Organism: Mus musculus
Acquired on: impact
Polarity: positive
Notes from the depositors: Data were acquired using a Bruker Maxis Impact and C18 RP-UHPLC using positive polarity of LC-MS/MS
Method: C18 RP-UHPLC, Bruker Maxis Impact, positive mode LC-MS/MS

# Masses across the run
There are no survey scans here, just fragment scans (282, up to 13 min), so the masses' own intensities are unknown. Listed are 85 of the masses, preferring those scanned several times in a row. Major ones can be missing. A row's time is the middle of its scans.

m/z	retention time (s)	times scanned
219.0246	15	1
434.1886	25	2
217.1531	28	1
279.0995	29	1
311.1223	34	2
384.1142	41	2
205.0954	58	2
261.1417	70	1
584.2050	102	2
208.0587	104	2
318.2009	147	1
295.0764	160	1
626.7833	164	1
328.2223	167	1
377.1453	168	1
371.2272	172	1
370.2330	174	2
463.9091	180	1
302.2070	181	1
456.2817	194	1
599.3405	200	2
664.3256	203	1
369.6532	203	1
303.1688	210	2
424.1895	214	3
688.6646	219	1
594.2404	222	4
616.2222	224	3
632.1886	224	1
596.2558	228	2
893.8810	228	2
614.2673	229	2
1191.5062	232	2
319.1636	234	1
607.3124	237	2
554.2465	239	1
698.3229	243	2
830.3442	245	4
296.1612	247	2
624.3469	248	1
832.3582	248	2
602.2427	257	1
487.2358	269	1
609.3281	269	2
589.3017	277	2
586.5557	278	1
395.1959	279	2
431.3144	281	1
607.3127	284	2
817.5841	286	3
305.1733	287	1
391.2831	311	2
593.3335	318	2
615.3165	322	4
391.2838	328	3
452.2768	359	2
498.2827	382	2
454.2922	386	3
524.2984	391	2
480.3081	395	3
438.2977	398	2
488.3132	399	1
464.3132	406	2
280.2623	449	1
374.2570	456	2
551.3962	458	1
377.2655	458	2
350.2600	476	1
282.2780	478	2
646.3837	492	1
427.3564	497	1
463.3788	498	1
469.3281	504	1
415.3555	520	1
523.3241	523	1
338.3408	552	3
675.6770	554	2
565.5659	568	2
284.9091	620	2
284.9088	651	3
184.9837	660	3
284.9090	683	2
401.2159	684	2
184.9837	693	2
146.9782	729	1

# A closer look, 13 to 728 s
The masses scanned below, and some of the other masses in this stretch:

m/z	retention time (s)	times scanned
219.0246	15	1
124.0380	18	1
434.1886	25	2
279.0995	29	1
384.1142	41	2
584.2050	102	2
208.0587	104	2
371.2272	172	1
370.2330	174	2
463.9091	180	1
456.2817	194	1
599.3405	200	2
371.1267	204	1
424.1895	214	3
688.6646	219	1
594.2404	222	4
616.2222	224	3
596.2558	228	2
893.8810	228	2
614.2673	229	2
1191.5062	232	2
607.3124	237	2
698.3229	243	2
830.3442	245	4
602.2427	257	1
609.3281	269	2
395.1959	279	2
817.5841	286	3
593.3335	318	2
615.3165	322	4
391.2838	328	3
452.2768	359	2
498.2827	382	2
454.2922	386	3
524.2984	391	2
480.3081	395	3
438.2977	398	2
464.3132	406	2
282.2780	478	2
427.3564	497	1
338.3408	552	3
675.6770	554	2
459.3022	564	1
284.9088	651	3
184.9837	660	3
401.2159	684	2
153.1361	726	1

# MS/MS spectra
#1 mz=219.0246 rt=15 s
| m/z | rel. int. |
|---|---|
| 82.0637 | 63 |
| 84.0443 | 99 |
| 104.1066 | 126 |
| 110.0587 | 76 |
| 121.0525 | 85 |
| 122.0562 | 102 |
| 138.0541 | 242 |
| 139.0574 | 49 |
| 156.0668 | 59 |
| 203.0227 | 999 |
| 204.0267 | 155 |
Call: No confident formula. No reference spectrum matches.

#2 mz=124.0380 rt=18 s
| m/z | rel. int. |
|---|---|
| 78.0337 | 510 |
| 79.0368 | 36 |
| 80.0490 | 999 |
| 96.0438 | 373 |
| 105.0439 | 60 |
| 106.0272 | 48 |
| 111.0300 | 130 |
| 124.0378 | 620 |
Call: The ion is C6H6NO2+. Class: Pyridines and derivatives.
Peak formulas, by exact mass:
- m/z 78.0337 C5H4N+
- m/z 80.0490 C5H6N+
- m/z 96.0438 C5H6NO+
- m/z 106.0272 C6H4NO+
- m/z 124.0378 C6H6NO2+ (precursor)

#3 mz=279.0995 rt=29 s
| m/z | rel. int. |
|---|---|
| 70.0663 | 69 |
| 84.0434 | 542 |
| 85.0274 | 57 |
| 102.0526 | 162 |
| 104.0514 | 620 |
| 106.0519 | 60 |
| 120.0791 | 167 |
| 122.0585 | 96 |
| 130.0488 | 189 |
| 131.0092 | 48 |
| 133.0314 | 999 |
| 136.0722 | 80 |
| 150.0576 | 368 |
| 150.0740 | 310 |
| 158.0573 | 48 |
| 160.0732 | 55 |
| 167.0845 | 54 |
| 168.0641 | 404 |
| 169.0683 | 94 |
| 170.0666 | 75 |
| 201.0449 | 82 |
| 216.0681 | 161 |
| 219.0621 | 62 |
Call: Tentative: gamma-Glutamylmethionine (C10H18N2O5S, [M+H]+), CSCCC(N=C(O)CCC(N)C(=O)O)C(=O)O, or a close isomer.
Peak formulas, by exact mass:
- m/z 84.0434 C4H6NO+
- m/z 85.0274 C4H5O2+
- m/z 104.0514 C4H10NS+
- m/z 122.0585 C7H8NO+
- m/z 130.0488 C5H8NO3+
- m/z 133.0314 C5H9O2S+
- m/z 150.0576 C5H12NO2S+
- m/z 168.0641 C8H10NO3+
- m/z 216.0681 C9H14NO3S+

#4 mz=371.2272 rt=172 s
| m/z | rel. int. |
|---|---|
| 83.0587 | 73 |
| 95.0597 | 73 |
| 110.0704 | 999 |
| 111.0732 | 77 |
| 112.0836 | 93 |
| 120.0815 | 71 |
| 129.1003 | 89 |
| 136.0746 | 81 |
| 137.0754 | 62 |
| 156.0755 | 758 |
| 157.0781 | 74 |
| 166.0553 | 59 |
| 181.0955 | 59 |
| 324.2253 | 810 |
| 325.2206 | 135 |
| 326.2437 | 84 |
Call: Ion formula probably C17H31N4O5+. Another ion of the same compound would help confirm this.
Peak formulas, by exact mass:
- m/z 83.0587 C4H7N2+
- m/z 95.0597 C5H7N2+
- m/z 110.0704 C5H8N3+
- m/z 129.1003 C6H13N2O+
- m/z 136.0746 C8H10NO+
- m/z 156.0755 C6H10N3O2+
- m/z 181.0955 C9H13N2O2+
- m/z 325.2206 C16H29N4O3+

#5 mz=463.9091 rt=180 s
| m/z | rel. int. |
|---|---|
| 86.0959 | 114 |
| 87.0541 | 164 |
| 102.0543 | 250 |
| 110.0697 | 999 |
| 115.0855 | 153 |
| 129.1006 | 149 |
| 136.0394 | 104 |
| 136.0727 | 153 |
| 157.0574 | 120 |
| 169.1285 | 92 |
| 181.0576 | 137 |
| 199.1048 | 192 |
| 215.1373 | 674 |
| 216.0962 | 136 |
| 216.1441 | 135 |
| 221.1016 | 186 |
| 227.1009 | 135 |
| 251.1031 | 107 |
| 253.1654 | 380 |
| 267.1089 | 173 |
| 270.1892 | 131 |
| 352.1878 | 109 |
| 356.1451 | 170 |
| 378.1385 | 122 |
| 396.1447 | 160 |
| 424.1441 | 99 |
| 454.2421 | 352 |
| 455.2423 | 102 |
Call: By mass alone: 115.0855 C5H11N2O+, 102.0543 C4H8NO2+, 87.0541 C3H7N2O+, 86.0959 C5H12N+. No confident formula. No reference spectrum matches.

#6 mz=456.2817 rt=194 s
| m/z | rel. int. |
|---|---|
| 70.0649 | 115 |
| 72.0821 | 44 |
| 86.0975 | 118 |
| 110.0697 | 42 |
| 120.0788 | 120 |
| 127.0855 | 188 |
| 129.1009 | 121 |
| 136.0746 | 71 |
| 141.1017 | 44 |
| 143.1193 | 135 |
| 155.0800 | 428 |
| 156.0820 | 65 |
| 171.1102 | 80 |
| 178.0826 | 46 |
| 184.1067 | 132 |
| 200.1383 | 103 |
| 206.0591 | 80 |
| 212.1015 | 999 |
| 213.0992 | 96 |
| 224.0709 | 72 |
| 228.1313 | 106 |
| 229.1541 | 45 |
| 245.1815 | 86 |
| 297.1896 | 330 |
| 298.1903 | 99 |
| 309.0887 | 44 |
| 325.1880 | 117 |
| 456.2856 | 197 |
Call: C21H38N5O6+; most likely C21H37N5O6 as [M+H]+. No structure assigned. Class: Polypeptides.
Peak formulas, by exact mass:
- m/z 70.0649 C4H8N+
- m/z 110.0697 C5H8N3+
- m/z 120.0788 C8H10N+
- m/z 127.0855 C6H11N2O+
- m/z 129.1009 C6H13N2O+
- m/z 136.0746 C8H10NO+
- m/z 141.1017 C7H13N2O+
- m/z 155.0800 C7H11N2O2+
- m/z 184.1067 C8H14N3O2+
- m/z 200.1383 C9H18N3O2+
- m/z 206.0591 C14H8NO+
- m/z 212.1015 C9H14N3O3+
- m/z 228.1313 C10H18N3O3+
- m/z 229.1541 C11H21N2O3+
- m/z 297.1896 C14H25N4O3+
- m/z 325.1880 C20H25N2O2+

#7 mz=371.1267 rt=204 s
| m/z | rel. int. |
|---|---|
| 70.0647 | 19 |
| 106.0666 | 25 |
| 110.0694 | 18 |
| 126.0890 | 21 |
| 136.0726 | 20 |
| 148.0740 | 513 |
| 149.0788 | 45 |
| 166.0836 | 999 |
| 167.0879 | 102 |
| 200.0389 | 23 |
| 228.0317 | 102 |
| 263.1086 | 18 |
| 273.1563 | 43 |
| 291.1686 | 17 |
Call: Ranked ion formulas (unconfirmed): C16H23N2O6S+ 0.29. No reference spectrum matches.

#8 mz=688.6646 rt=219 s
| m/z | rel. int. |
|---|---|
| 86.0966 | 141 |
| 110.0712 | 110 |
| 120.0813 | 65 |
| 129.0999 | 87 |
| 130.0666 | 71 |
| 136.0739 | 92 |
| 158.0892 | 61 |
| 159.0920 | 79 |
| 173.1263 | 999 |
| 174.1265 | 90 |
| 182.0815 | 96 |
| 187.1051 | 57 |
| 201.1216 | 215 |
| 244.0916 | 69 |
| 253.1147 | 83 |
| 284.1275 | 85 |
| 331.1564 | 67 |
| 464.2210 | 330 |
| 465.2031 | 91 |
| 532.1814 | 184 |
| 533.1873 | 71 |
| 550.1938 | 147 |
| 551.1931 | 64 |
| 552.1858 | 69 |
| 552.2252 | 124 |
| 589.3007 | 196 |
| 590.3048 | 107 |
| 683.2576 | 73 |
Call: By mass alone: 174.1265 C12H16N+, 86.0966 C5H12N+. No confident formula. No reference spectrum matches.

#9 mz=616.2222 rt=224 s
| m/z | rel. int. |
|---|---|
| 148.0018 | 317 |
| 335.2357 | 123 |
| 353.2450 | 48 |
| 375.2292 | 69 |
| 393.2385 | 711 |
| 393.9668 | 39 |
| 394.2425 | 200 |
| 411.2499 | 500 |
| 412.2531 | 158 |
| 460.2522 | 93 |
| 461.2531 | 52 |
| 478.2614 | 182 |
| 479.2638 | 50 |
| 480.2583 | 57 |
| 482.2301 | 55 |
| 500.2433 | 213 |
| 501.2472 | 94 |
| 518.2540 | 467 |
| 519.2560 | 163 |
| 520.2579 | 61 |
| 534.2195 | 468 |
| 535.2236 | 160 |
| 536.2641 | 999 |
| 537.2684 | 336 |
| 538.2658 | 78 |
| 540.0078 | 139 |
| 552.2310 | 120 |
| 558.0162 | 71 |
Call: C26H43NNaO10S2+; most likely C26H43NO10S2 as [M+Na]+. No structure assigned.
Peak formulas, by exact mass:
- m/z 518.2540 C26H41NNaO6S+
- m/z 536.2641 C26H43NNaO7S+

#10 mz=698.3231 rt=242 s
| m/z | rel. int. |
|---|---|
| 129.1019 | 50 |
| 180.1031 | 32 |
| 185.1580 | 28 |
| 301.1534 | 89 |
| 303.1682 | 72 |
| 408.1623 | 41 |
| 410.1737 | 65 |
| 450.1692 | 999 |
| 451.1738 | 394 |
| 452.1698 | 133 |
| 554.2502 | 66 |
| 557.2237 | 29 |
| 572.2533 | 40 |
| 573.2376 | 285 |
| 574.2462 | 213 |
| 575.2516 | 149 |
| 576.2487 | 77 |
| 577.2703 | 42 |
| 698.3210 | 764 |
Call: C35H48N5O8S+; most likely C35H47N5O8S as [M+H]+. No structure assigned.
Candidates for C35H47N5O8S [M+H]+, with the chance of each:
- 15% C=CC1=C(C)C(Cc2[nH]c(Cc3[nH]c(CC4NC(=O)C(CC)=C4C)c(C)c3CCC(=O)O)c(CCC(=O)NCCS(=O)(=O)O)c2C)NC1=O (in silico)
- 85% not listed
Peak formulas, by exact mass:
- m/z 129.1019 C6H13N2O+
- m/z 303.1682 C17H23N2O3+
- m/z 698.3210 C35H48N5O8S+ (precursor)

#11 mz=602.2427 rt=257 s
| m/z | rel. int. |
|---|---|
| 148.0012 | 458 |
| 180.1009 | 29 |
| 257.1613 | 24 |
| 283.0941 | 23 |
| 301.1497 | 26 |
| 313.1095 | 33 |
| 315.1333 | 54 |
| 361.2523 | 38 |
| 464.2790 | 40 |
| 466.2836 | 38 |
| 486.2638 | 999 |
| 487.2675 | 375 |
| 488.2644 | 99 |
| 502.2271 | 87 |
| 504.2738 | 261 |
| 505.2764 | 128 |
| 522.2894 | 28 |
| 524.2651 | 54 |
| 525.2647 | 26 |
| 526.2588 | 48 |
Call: taurodeoxycholic acid 3-sulfate, CC(CCC(=O)NCCS(=O)(=O)O)C1CCC2C3CCC4CC(OS(=O)(=O)O)CCC4(C)C3CC(O)C12C or a close isomer (C26H45NO9S2, [M+Na]+).
Candidates for C26H45NO9S2 [M+Na]+, with the chance of each:
- 35% taurodeoxycholic acid 3-sulfate, CC(CCC(=O)NCCS(=O)(=O)O)C1CCC2C3CCC4CC(OS(=O)(=O)O)CCC4(C)C3CC(O)C12C
- 8% Taurochenodeoxycholic acid 3-sulfate, CC(CCC(=O)NCCS(=O)(=O)O)C1CCC2C3C(O)CC4CC(OS(=O)(=O)O)CCC4(C)C3CCC12C
- 5% Taurochenodeoxycholic acid 7-sulfate, CC(CCC(=O)NCCS(=O)(=O)O)C1CCC2C3C(OS(=O)(=O)O)CC4CC(O)CCC4(C)C3CCC12C
- 52% not listed
Peak formulas, by exact mass:
- m/z 502.2271 C24H40NO6S2+
- m/z 504.2738 C26H43NNaO5S+
- m/z 524.2651 C25H43NNaO7S+

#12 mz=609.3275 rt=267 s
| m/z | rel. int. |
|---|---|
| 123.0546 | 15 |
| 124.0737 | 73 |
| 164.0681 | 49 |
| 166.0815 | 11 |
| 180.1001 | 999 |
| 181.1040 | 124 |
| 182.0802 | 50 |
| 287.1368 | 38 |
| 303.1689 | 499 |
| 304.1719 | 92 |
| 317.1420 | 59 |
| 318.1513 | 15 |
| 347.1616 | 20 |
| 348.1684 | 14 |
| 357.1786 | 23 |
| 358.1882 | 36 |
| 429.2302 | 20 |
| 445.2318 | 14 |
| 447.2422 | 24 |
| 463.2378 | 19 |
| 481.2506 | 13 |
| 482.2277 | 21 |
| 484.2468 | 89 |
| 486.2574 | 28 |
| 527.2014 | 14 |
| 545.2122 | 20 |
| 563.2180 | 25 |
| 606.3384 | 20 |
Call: C33H45N4O7+; most likely C33H44N4O7 as [M+H]+. No structure assigned.
Peak formulas, by exact mass:
- m/z 124.0737 C7H10NO+
- m/z 180.1001 C10H14NO2+
- m/z 182.0802 C9H12NO3+
- m/z 303.1689 C17H23N2O3+
- m/z 317.1420 C12H21N4O6+
- m/z 484.2468 C31H34NO4+

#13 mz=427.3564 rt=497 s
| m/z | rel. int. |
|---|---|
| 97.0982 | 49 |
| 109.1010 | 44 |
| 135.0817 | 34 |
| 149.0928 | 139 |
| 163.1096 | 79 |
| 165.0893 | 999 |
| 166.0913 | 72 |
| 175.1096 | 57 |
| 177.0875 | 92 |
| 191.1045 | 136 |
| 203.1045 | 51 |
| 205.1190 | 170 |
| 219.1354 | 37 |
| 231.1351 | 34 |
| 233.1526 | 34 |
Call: The ion is C29H47O2+. Class: Prenol lipids.
Candidates for C29H46O2 [M+H]+, with the chance of each:
- 48% CC(C)=CCCC(C)=CCCC(C)CCCC1(C)CCc2c(C)c(O)c(C)c(C)c2O1
- 52% not listed
Peak formulas, by exact mass:
- m/z 109.1010 C8H13+
- m/z 163.1096 C11H15O+
- m/z 165.0893 C10H13O2+
- m/z 175.1096 C12H15O+
- m/z 191.1045 C12H15O2+
- m/z 203.1045 C13H15O2+
- m/z 205.1190 C13H17O2+

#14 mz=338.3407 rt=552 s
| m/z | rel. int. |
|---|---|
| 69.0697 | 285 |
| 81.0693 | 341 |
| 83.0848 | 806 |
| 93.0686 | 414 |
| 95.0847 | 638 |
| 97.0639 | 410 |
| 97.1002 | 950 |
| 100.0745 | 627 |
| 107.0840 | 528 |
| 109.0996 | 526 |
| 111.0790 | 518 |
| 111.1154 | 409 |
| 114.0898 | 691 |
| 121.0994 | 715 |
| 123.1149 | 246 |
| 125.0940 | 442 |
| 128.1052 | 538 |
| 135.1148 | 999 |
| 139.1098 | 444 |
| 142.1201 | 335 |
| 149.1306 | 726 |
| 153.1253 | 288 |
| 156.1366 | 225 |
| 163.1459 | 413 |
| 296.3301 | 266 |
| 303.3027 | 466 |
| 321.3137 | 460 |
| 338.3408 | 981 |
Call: The ion is C22H44NO+. Class: Fatty Acyls.
Peak formulas, by exact mass:
- m/z 69.0697 C5H9+
- m/z 81.0693 C6H9+
- m/z 83.0848 C6H11+
- m/z 93.0686 C7H9+
- m/z 95.0847 C7H11+
- m/z 97.0639 C6H9O+
- m/z 97.1002 C7H13+
- m/z 100.0745 C5H10NO+
- m/z 107.0840 C8H11+
- m/z 109.0996 C8H13+
- m/z 111.0790 C7H11O+
- m/z 111.1154 C8H15+
- m/z 114.0898 C6H12NO+
- m/z 121.0994 C9H13+
- m/z 123.1149 C9H15+
- m/z 125.0940 C8H13O+
- m/z 128.1052 C7H14NO+
- m/z 135.1148 C10H15+
- m/z 139.1098 C9H15O+
- m/z 142.1201 C8H16NO+
- m/z 149.1306 C11H17+
- m/z 153.1253 C10H17O+
- m/z 156.1366 C9H18NO+
- m/z 163.1459 C12H19+
- m/z 296.3301 C20H42N+
- m/z 303.3027 C22H39+
- m/z 321.3137 C22H41O+
- m/z 338.3408 C22H44NO+ (precursor)

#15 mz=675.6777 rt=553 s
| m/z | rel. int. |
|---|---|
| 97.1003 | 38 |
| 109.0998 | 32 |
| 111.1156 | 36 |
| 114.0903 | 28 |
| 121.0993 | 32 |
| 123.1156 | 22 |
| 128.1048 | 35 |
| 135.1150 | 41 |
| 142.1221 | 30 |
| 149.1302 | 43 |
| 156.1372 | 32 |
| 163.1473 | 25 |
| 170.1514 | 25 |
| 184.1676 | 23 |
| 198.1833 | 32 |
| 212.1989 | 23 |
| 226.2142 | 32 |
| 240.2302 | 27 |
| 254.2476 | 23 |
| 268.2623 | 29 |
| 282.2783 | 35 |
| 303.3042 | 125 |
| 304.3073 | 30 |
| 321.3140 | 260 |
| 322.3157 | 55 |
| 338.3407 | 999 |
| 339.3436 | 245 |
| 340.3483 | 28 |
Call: The ion is C44H87N2O2+.
Peak formulas, by exact mass:
- m/z 135.1150 C10H15+
- m/z 149.1302 C11H17+
- m/z 303.3042 C22H39+
- m/z 321.3140 C22H41O+
- m/z 338.3407 C22H44NO+

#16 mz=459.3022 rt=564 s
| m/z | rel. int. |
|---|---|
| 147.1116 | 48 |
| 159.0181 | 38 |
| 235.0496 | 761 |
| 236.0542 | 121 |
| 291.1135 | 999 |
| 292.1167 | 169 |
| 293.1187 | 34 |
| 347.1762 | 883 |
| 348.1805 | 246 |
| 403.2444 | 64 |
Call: C28H44O3P+; most likely C28H43O3P as [M+H]+. No structure assigned.
Candidates for C28H43O3P [M+H]+, with the chance of each:
- 49% bis(2,4-ditert-butylphenyl) hydrogen phosphite, CC(C)(C)c1ccc(OP(O)Oc2ccc(C(C)(C)C)cc2C(C)(C)C)c(C(C)(C)C)c1
- 3% bis(3,5-ditert-butylphenyl) hydrogen phosphite, CC(C)(C)c1cc(OP(O)Oc2cc(C(C)(C)C)cc(C(C)(C)C)c2)cc(C(C)(C)C)c1
- 3% bis(3,4-ditert-butylphenyl) hydrogen phosphite, CC(C)(C)c1ccc(OP(O)Oc2ccc(C(C)(C)C)c(C(C)(C)C)c2)cc1C(C)(C)C
- 45% not listed
Peak formulas, by exact mass:
- m/z 235.0496 C12H12O3P+
- m/z 291.1135 C16H20O3P+
- m/z 347.1762 C20H28O3P+

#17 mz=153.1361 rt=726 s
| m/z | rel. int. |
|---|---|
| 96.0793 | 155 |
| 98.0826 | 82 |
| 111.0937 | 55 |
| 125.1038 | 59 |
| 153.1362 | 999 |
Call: The ion is C9H17N2+. Class: Azepanes.
Peak formulas, by exact mass:
- m/z 96.0793 C6H10N+
- m/z 153.1362 C9H17N2+ (precursor)

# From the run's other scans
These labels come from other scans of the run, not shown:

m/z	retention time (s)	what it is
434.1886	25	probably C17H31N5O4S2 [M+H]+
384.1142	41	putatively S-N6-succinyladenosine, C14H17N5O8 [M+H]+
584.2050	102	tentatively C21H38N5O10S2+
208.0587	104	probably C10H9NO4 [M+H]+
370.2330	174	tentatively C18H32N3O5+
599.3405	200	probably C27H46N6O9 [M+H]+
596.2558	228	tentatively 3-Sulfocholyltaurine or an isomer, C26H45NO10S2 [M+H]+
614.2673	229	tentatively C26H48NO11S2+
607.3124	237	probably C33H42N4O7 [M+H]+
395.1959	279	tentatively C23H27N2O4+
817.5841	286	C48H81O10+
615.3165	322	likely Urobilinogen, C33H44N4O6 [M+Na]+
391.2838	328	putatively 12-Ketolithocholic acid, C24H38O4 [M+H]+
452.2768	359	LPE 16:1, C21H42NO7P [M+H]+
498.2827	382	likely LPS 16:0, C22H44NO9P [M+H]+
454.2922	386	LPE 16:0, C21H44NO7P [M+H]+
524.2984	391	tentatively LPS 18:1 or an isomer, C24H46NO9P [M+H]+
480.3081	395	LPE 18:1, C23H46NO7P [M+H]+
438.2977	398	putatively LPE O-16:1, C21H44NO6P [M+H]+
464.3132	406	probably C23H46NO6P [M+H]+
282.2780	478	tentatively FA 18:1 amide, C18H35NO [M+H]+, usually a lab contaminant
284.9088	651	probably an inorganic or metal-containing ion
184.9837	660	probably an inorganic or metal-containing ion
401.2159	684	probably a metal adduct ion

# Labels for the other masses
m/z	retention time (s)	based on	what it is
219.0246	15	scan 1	not assigned
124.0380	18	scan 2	C6H6NO2+
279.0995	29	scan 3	tentatively gamma-Glutamylmethionine or an isomer, C10H18N2O5S [M+H]+
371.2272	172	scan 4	tentatively C17H31N4O5+
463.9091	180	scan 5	not assigned
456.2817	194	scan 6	probably C21H37N5O6 [M+H]+
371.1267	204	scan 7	not assigned
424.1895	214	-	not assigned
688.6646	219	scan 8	not assigned
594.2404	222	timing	probably [M+H]+ of the molecule that gives 616.2222 (C26H43NO10S2)
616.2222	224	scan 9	probably C26H43NO10S2 [M+Na]+
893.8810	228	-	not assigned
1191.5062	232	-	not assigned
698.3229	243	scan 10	probably C35H47N5O8S [M+H]+
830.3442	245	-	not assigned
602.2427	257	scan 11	taurodeoxycholic acid 3-sulfate or an isomer, C26H45NO9S2 [M+Na]+
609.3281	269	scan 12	probably C33H44N4O7 [M+H]+
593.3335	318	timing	probably [M+H]+ of the molecule that gives 615.3165 (likely Urobilinogen)
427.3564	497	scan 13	C29H47O2+
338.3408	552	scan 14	C22H44NO+
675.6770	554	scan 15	C44H87N2O2+
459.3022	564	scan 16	probably C28H43O3P [M+H]+
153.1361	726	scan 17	C9H17N2+

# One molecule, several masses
- At 224 s, 2 masses probably come from one molecule, C26H43NO10S2: 616.2222 [M+Na]+ and 594.2404 [M+H]+.
- At 322 s, 2 masses probably come from one molecule, likely Urobilinogen (C33H44N4O6): 615.3165 [M+Na]+ and 593.3335 [M+H]+.